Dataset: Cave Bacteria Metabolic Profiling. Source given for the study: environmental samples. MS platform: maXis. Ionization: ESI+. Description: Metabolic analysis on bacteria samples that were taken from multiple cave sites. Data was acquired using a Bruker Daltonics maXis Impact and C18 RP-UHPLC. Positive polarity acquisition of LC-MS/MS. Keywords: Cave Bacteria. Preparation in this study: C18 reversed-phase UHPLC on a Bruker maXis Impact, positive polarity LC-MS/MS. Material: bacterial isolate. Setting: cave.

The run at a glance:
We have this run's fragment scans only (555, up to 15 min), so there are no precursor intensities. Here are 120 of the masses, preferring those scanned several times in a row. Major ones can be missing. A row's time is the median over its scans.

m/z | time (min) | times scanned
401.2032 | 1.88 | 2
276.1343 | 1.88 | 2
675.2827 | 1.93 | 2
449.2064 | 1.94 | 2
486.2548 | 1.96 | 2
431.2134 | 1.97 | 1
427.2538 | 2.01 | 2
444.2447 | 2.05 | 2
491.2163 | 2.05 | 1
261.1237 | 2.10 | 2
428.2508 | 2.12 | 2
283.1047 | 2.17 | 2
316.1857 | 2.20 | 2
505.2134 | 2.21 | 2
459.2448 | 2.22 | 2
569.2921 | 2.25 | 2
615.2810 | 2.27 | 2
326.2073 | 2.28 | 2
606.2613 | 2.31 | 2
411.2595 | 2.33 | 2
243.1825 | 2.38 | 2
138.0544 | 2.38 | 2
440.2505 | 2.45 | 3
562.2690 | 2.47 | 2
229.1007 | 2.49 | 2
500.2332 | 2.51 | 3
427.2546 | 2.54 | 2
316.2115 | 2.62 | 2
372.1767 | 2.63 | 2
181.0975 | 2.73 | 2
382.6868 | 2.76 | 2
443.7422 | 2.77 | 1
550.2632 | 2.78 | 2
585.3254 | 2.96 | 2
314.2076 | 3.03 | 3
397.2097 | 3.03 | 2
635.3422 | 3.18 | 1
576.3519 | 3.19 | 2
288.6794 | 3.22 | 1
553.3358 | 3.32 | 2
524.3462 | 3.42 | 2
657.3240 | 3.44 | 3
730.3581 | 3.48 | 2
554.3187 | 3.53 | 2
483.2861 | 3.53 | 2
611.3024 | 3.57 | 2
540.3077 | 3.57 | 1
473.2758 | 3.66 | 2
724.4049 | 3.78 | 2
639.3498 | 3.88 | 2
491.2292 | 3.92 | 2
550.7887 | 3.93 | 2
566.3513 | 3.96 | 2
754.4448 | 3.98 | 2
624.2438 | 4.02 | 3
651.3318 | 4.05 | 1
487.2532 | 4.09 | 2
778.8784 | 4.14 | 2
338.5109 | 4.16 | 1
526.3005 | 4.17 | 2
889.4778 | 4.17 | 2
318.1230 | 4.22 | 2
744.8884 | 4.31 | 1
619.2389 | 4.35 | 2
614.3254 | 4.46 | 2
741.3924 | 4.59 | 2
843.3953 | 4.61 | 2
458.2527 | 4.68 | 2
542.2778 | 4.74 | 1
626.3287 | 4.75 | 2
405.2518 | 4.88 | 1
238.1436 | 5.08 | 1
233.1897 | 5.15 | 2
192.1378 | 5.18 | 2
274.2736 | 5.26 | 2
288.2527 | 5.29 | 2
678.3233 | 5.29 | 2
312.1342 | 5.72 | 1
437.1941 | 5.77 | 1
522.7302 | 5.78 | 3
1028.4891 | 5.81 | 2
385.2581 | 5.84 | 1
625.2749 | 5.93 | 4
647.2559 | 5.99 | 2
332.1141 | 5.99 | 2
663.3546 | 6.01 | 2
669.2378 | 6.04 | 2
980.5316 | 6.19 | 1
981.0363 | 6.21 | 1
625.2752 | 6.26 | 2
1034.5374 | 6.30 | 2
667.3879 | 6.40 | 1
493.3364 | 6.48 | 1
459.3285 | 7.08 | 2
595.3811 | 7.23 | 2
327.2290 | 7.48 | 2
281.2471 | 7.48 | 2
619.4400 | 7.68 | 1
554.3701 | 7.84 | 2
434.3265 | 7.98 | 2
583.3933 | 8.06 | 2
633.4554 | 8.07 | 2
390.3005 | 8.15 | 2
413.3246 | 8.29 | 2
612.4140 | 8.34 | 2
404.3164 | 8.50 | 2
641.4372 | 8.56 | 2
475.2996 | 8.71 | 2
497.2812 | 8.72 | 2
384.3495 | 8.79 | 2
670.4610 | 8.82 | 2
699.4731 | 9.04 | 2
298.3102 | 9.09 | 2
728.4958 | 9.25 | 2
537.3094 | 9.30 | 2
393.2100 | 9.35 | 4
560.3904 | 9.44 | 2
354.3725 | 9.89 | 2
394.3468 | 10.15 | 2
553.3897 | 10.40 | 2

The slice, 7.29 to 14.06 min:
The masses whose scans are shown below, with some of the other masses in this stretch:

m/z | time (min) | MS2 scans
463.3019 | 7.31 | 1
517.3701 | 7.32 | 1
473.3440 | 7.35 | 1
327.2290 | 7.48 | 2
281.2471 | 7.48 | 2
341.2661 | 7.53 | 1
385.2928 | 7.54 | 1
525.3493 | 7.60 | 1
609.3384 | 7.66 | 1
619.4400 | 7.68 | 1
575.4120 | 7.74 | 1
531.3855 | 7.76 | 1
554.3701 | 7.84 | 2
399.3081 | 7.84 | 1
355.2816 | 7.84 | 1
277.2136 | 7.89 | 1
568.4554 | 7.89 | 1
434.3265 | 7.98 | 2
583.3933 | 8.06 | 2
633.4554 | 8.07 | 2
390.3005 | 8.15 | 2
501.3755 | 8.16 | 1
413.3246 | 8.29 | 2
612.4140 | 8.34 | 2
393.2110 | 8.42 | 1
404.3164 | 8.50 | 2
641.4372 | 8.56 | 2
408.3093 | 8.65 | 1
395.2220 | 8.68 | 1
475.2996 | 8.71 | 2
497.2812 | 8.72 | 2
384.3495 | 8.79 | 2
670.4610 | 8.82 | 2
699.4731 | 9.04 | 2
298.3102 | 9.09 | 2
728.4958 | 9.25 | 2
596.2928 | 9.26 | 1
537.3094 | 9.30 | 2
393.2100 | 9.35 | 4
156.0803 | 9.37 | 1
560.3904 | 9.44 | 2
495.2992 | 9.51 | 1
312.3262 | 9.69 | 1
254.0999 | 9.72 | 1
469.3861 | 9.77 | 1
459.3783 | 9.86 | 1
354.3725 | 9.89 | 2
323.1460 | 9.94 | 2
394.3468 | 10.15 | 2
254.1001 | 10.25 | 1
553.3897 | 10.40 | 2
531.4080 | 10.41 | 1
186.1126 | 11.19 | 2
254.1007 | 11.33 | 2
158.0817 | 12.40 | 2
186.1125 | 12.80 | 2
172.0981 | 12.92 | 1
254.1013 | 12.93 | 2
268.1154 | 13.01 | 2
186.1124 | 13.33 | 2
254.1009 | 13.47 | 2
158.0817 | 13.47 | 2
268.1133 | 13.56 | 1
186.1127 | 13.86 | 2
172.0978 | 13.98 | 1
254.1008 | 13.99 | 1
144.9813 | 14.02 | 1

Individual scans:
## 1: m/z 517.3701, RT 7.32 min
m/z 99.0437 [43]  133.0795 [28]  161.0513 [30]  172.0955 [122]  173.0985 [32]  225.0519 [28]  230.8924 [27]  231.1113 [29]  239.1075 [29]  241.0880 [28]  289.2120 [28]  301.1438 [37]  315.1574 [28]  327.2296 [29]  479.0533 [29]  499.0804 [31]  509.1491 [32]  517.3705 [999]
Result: Ion formula probably C26H54NaO8+. This ion alone may not settle the call.

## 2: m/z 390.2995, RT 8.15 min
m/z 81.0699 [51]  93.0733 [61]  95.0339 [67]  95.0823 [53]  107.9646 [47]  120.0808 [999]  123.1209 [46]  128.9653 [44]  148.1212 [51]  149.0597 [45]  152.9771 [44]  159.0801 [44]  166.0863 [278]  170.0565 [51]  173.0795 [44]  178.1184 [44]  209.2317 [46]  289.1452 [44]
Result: [M+H]+ of C24H39NO3; probably Phe-C15:0, CCCCCCCCCCCCCCC(=O)NC(Cc1ccccc1)C(=O)O or a near isomer. Class: Carboxylic acids and derivatives.
Ranked candidates for C24H39NO3 [M+H]+:
- Phe-C15:0, CCCCCCCCCCCCCCC(=O)NC(Cc1ccccc1)C(=O)O, p=0.18
- something else, p=0.82
Peak assignments:
- 81.0699 = C6H9+
- 120.0808 = C8H10N+
- 149.0597 = C9H9O2+
- 159.0801 = C11H11O+
- 166.0863 = C9H12NO2+

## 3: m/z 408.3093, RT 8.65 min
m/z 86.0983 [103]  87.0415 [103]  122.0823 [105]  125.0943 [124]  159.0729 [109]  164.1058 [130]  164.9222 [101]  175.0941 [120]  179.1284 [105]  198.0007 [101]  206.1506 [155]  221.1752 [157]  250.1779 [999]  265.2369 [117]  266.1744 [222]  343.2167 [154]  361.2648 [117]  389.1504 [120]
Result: Ion formula probably C24H42NO4+. This ion alone may not settle the call.
Peak assignments:
- 125.0943 = C8H13O+
- 164.1058 = C10H14NO+
- 179.1284 = C8H19O4+
- 221.1752 = C11H25O4+
- 250.1779 = C15H24NO2+
- 266.1744 = C15H24NO3+

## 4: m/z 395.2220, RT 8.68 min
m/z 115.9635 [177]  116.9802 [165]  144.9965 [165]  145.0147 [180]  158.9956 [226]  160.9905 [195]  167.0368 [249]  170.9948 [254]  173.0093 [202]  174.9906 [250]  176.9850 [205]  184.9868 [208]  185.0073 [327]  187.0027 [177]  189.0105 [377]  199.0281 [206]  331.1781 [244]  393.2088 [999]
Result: Ranked ion formulas (unconfirmed): C17H35N2O6S+ 0.14.

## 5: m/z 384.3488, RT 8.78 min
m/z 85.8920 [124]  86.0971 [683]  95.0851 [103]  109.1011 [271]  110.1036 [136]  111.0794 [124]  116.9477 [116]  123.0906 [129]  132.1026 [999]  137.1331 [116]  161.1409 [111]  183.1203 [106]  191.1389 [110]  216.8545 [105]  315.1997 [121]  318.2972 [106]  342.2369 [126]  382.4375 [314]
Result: Likely formula C23H45NO3 ([M+H]+, ion C23H46NO3+). Class: Carboxylic acids and derivatives.
Peak assignments:
- 86.0971 = C5H12N+
- 95.0851 = C7H11+
- 109.1011 = C8H13+
- 111.0794 = C7H11O+
- 132.1026 = C6H14NO2+
- 137.1331 = C10H17+
- 318.2972 = C18H40NO3+ loss of C5H6

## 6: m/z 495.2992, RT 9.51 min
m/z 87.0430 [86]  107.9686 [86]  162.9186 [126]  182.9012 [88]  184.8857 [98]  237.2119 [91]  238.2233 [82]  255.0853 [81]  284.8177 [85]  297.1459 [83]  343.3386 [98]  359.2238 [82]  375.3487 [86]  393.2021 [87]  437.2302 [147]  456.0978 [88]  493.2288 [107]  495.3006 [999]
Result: Ion formula probably C29H45NaO3P+. This ion alone may not settle the call.

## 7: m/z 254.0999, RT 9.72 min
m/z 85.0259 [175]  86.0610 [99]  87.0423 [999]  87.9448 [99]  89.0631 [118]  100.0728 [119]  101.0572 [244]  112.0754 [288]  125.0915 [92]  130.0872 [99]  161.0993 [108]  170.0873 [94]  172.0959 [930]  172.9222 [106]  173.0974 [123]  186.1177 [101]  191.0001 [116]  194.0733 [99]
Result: Low-mass fragments fit 87.0423 C4H7O2+, 86.0610 C4H8NO+.

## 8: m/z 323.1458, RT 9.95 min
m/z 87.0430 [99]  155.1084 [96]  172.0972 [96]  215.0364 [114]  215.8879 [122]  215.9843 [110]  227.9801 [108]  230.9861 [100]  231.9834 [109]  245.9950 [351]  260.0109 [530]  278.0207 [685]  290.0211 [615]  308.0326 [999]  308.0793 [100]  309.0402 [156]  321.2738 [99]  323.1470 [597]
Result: Low-mass fragments fit 155.1084 C9H15O2+, 87.0430 C4H7O2+.

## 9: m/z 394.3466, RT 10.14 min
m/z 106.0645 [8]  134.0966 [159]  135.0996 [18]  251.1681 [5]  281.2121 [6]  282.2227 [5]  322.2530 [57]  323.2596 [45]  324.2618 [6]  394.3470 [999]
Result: Likely DODPA, CC(C)(C)CC(C)(C)c1ccc(Nc2ccc(C(C)(C)CC(C)(C)C)cc2)cc1 (C28H43N, [M+H]+).
Ranked candidates for C28H43N [M+H]+:
- DODPA, CC(C)(C)CC(C)(C)c1ccc(Nc2ccc(C(C)(C)CC(C)(C)C)cc2)cc1, p=0.71
- CCCCCC(C)(C)c1ccc(Nc2ccc(C(C)(C)CCCCC)cc2)cc1, p=0.12
- CCC(C)(C)C(C)(C)c1ccc(Nc2ccc(C(C)(C)C(C)(C)CC)cc2)cc1, p=0.04
- something else, p=0.13
Peak assignments:
- 106.0645 = C7H8N+
- 134.0966 = C9H12N+
- 322.2530 = C23H32N+ from *C(C)(C)c1ccc(Nc2ccc(C(C)(C)CC(C)(C)C)cc2)cc1
- 394.3470 = precursor

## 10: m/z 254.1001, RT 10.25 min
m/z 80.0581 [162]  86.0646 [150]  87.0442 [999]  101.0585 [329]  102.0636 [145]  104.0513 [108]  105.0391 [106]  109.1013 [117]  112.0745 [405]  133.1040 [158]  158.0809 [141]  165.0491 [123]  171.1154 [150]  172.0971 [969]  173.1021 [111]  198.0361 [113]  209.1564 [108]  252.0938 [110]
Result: Likely formula C10H17NO5 ([M+Na]+, ion C10H17NNaO5+). Class: Carboxylic acids and derivatives. A better scan would help confirm this.
Ranked candidates for C10H17NO5 [M+Na]+:
- 2-[acetyl(2-acetyloxyethyl)amino]ethyl acetate, CC(=O)OCCN(CCOC(C)=O)C(C)=O, p=0.37
- something else, p=0.63
Peak assignments:
- 87.0442 = C4H7O2+
- 101.0585 = C5H9O2+
- 104.0513 = C7H6N+
- 109.1013 = C8H13+
- 158.0809 = C7H12NO3+ loss of C3H5NaO2
- 172.0971 = C8H14NO3+ loss of C2H3NaO2
- 198.0361 = C6H9NNaO5+ loss of C4H8

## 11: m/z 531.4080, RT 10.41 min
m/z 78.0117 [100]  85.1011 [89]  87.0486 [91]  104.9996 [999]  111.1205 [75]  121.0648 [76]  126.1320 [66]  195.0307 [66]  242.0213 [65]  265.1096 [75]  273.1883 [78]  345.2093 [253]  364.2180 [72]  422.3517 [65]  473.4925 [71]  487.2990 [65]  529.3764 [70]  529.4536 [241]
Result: Tentatively Didodecyl 3,3'-sulphinylbispropionate, CCCCCCCCCCCCOC(=O)CC[S+]([O-])CCC(=O)OCCCCCCCCCCCC or a related isomer (C30H58O5S, [M+H]+).
Peak assignments:
- 85.1011 = C6H13+
- 104.9996 = C3H5O2S+
- 121.0648 = C8H9O+
- 345.2093 = C18H33O4S+

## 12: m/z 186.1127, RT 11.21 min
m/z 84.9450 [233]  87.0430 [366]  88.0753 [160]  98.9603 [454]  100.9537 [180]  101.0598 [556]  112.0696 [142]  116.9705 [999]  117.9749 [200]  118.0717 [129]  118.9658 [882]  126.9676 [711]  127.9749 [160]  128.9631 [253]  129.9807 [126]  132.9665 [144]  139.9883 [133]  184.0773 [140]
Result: Reads as inorganic or metal-containing ion. A better scan would help confirm this.

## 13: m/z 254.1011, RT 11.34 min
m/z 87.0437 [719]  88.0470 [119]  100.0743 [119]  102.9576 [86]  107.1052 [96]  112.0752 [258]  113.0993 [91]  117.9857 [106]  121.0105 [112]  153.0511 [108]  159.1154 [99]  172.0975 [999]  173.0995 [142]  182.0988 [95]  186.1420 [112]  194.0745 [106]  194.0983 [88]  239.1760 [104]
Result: Likely formula C10H17NO5 ([M+Na]+, ion C10H17NNaO5+). Class: Carboxylic acids and derivatives. A better scan would help confirm this.
Ranked candidates for C10H17NO5 [M+Na]+:
- 2-[acetyl(2-acetyloxyethyl)amino]ethyl acetate, CC(=O)OCCN(CCOC(C)=O)C(C)=O, p=0.37
- something else, p=0.63
Peak assignments:
- 87.0437 = C4H7O2+
- 100.0743 = C5H10NO+
- 153.0511 = C6H10NaO3+
- 172.0975 = C8H14NO3+ loss of C2H3NaO2

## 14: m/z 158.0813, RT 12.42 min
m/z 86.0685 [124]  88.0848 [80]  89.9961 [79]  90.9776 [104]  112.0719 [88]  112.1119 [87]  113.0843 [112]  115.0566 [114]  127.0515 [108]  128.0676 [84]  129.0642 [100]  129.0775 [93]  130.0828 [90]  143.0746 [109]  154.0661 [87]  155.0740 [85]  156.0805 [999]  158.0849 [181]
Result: Ion formula probably C7H12NO3+. Some main peaks are unassigned, so the spectrum may be mixed.

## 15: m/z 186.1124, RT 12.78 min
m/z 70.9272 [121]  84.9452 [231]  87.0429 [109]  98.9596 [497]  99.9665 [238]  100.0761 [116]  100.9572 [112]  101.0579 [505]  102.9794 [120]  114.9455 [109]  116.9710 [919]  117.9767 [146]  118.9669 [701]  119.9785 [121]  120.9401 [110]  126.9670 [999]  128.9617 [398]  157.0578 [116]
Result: Ion formula probably C9H16NO3+. The call may need more than this one scan. Some main peaks are unassigned, so the spectrum may be mixed.

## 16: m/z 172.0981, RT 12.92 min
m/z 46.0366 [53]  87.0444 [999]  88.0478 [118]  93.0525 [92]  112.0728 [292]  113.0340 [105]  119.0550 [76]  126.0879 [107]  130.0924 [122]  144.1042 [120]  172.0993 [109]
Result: The ion is C8H14NO3+. A better scan would help confirm this.
Peak assignments:
- 87.0444 = C4H7O2+ loss of C4H7NO

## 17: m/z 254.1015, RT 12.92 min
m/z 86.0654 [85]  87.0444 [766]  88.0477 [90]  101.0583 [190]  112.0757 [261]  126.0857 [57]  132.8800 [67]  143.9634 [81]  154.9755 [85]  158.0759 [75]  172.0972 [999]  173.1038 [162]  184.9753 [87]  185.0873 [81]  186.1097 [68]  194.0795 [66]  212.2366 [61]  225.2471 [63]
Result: [M+Na]+ of C10H17NO5; best candidate, uncertain: 2-[acetyl(2-acetyloxyethyl)amino]ethyl acetate, CC(=O)OCCN(CCOC(C)=O)C(C)=O.
Ranked candidates for C10H17NO5 [M+Na]+:
- 2-[acetyl(2-acetyloxyethyl)amino]ethyl acetate, CC(=O)OCCN(CCOC(C)=O)C(C)=O, p=0.59
- something else, p=0.41
Peak assignments:
- 87.0444 = C4H7O2+
- 101.0583 = C5H9O2+
- 112.0757 = C6H10NO+
- 172.0972 = C8H14NO3+ loss of C2H3NaO2
- 194.0795 = C8H13NNaO3+ loss of C2H4O2

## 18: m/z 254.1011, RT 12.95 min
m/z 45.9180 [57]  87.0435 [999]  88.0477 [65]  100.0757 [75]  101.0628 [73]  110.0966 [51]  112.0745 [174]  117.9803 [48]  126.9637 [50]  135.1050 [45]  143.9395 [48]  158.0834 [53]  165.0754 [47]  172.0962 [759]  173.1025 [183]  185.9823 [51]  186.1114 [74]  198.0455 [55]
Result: Likely formula C10H17NO5 ([M+Na]+, ion C10H17NNaO5+). Class: Carboxylic acids and derivatives.
Ranked candidates for C10H17NO5 [M+Na]+:
- 2-[acetyl(2-acetyloxyethyl)amino]ethyl acetate, CC(=O)OCCN(CCOC(C)=O)C(C)=O, p=0.51
- something else, p=0.49
Peak assignments:
- 87.0435 = C4H7O2+
- 100.0757 = C5H10NO+
- 110.0966 = C7H12N+
- 126.9637 = C2NaO5+
- 165.0754 = C6H13O5+ loss of C4H4NNa

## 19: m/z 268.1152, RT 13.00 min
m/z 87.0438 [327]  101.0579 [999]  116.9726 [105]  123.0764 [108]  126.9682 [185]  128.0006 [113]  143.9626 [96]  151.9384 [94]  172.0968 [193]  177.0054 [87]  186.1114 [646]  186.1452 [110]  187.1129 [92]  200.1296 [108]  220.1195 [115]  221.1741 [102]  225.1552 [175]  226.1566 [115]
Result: Low-mass fragments fit 87.0438 C4H7O2+. Ranked ion formulas (unconfirmed): C13H18NO5+ 0.09.

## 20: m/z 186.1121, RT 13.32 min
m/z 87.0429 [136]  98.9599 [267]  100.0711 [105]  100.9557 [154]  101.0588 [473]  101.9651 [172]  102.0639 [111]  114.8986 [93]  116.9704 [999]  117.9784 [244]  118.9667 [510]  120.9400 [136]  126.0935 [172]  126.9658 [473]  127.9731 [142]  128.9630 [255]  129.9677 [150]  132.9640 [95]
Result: Ion formula probably C9H16NO3+. The call may need more than this one scan. Some main peaks are unassigned, so the spectrum may be mixed.

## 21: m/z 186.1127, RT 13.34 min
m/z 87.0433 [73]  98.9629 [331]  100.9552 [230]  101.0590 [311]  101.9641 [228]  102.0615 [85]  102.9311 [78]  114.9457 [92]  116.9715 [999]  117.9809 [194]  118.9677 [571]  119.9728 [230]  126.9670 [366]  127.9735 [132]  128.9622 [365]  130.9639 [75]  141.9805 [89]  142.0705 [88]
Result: Ion formula probably C9H16NO3+. The call may need more than this one scan. Some main peaks are unassigned, so the spectrum may be mixed.

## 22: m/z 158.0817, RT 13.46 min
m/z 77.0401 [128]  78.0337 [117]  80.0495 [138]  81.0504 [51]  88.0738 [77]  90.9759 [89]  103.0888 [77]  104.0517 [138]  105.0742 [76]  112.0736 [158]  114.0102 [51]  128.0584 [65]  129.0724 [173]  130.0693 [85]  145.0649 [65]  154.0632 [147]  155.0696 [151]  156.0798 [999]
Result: Ion formula probably C7H12NO3+. A better scan would help confirm this. Some main peaks are unassigned, so the spectrum may be mixed.

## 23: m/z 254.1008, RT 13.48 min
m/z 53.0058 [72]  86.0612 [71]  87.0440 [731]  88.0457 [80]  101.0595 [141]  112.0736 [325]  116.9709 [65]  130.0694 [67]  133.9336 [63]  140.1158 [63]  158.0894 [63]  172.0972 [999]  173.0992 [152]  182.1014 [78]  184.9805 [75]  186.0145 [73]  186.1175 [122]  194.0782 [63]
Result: [M+Na]+ of C10H17NO5; best candidate, uncertain: 2-[acetyl(2-acetyloxyethyl)amino]ethyl acetate, CC(=O)OCCN(CCOC(C)=O)C(C)=O.
Ranked candidates for C10H17NO5 [M+Na]+:
- 2-[acetyl(2-acetyloxyethyl)amino]ethyl acetate, CC(=O)OCCN(CCOC(C)=O)C(C)=O, p=0.61
- something else, p=0.39
Peak assignments:
- 86.0612 = C4H8NO+
- 87.0440 = C4H7O2+
- 101.0595 = C5H9O2+
- 112.0736 = C4H11NNaO+
- 172.0972 = C8H14NO3+ loss of C2H3NaO2
- 182.1014 = C6H16NO5+ loss of C4HNa
- 194.0782 = C8H13NNaO3+ loss of C2H4O2

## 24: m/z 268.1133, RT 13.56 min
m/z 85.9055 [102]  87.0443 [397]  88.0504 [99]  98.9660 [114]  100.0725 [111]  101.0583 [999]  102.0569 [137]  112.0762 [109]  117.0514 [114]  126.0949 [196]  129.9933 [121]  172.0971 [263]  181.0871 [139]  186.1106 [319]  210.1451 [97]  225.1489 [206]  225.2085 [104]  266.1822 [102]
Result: Low-mass fragments fit 102.0569 C4H8NO2+, 87.0443 C4H7O2+.

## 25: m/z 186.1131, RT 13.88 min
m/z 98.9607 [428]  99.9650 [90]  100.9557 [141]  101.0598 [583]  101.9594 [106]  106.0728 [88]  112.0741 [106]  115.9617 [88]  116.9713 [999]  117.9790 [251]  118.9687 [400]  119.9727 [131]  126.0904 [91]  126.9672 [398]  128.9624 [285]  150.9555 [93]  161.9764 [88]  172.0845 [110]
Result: Ion formula probably C9H16NO3+. A better scan would help confirm this. Some main peaks are unassigned, so the spectrum may be mixed.

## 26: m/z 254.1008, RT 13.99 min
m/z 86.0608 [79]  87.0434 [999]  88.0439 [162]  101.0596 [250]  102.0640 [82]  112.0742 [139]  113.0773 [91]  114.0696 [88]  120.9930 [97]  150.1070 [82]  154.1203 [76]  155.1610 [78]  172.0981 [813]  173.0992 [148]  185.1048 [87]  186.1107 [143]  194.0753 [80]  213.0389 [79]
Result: [M+Na]+ of C10H17NO5; best candidate, uncertain: 2-[acetyl(2-acetyloxyethyl)amino]ethyl acetate, CC(=O)OCCN(CCOC(C)=O)C(C)=O.
Ranked candidates for C10H17NO5 [M+Na]+:
- 2-[acetyl(2-acetyloxyethyl)amino]ethyl acetate, CC(=O)OCCN(CCOC(C)=O)C(C)=O, p=0.58
- something else, p=0.42
Peak assignments:
- 86.0608 = C4H8NO+
- 87.0434 = C4H7O2+
- 101.0596 = C5H9O2+
- 154.1203 = C7H17NNaO+ loss of C3O4
- 172.0981 = C8H14NO3+ loss of C2H3NaO2

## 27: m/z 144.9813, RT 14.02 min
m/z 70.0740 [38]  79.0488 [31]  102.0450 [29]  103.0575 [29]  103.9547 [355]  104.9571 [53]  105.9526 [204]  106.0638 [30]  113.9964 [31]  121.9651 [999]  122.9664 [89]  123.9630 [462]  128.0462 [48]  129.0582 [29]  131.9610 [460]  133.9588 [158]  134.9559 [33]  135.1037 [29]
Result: Reads as inorganic or metal-containing ion.

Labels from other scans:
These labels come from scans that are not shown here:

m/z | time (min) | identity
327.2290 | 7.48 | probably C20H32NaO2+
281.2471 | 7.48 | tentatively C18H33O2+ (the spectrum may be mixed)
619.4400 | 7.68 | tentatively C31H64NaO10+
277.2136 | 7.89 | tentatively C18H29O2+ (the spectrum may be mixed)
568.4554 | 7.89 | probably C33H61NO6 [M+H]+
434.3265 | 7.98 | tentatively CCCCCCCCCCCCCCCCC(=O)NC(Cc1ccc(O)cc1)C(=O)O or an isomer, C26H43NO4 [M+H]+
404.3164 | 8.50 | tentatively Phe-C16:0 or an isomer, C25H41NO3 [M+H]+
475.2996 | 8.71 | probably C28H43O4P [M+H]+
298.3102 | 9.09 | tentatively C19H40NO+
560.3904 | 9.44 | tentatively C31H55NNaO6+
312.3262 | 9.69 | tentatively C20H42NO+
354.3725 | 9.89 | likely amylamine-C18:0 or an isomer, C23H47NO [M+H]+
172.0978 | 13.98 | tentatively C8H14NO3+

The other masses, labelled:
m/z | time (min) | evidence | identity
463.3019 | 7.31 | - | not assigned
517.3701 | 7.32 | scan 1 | tentatively C26H54NaO8+
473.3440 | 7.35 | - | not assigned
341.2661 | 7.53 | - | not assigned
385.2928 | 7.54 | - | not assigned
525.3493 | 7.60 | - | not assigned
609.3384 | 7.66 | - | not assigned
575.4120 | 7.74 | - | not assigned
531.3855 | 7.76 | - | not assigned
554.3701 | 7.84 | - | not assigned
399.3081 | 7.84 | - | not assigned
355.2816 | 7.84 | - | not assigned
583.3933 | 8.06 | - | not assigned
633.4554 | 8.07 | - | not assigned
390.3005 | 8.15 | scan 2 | likely Phe-C15:0 or an isomer, C24H39NO3 [M+H]+
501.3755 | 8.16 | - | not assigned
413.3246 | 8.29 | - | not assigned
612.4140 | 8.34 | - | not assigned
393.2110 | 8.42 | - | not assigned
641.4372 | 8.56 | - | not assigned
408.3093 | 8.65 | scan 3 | tentatively C24H42NO4+
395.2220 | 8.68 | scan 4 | not assigned
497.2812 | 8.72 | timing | probably [M+Na]+ of the molecule that gives 475.2996 (C28H43O4P)
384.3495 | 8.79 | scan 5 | probably C23H45NO3 [M+H]+
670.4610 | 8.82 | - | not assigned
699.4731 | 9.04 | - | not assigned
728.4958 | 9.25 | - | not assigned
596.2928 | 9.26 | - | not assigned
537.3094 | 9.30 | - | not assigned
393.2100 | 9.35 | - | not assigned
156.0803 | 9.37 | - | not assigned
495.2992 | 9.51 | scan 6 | tentatively C29H45NaO3P+
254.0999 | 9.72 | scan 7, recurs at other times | not assigned (perhaps background, or a peak's tail)
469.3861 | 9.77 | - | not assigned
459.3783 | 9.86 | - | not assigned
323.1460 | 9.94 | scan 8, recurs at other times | not assigned (perhaps background, or a peak's tail)
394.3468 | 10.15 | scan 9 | likely DODPA, C28H43N [M+H]+, usually a lab contaminant
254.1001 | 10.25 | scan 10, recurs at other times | probably C10H17NO5 [M+Na]+ (perhaps background, or a peak's tail)
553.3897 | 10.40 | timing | probably [M+Na]+ of the molecule that gives 531.4080 (tentatively Didodecyl 3,3'-sulphinylbispropionate or an isomer), usually a lab contaminant
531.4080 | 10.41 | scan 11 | tentatively Didodecyl 3,3'-sulphinylbispropionate or an isomer, C30H58O5S [M+H]+, usually a lab contaminant
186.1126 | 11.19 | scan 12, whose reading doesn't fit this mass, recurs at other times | not assigned (perhaps background, or a peak's tail)
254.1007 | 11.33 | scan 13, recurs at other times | probably C10H17NO5 [M+Na]+ (perhaps background, or a peak's tail)
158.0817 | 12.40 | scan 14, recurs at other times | tentatively C7H12NO3+ (the spectrum may be mixed) (perhaps background, or a peak's tail)
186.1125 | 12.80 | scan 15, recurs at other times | tentatively C9H16NO3+ (the spectrum may be mixed) (perhaps background, or a peak's tail)
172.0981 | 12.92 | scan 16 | probably C8H14NO3+
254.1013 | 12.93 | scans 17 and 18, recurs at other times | tentatively 2-[acetyl(2-acetyloxyethyl)amino]ethyl acetate, C10H17NO5 [M+Na]+, usually a lab contaminant (perhaps background, or a peak's tail)
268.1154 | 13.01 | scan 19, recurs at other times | not assigned (perhaps background, or a peak's tail)
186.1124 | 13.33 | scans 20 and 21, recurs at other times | tentatively C9H16NO3+ (the spectrum may be mixed) (perhaps background, or a peak's tail)
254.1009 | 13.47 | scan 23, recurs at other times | tentatively 2-[acetyl(2-acetyloxyethyl)amino]ethyl acetate, C10H17NO5 [M+Na]+, usually a lab contaminant (perhaps background, or a peak's tail)
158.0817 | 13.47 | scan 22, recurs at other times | tentatively C7H12NO3+ (the spectrum may be mixed) (perhaps background, or a peak's tail)
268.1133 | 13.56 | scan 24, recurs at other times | not assigned (perhaps background, or a peak's tail)
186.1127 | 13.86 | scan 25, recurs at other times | tentatively C9H16NO3+ (the spectrum may be mixed) (perhaps background, or a peak's tail)
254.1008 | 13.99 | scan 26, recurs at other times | tentatively 2-[acetyl(2-acetyloxyethyl)amino]ethyl acetate, C10H17NO5 [M+Na]+, usually a lab contaminant (perhaps background, or a peak's tail)
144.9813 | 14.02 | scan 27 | probably an inorganic or metal-containing ion

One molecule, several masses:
- At 8.71 min, 2 masses probably come from one molecule, C28H43O4P: 475.2996 [M+H]+ and 497.2812 [M+Na]+.
- At 10.41 min, 2 masses probably come from one molecule, tentatively Didodecyl 3,3'-sulphinylbispropionate or an isomer (C30H58O5S), usually a lab contaminant: 531.4080 [M+H]+ and 553.3897 [M+Na]+.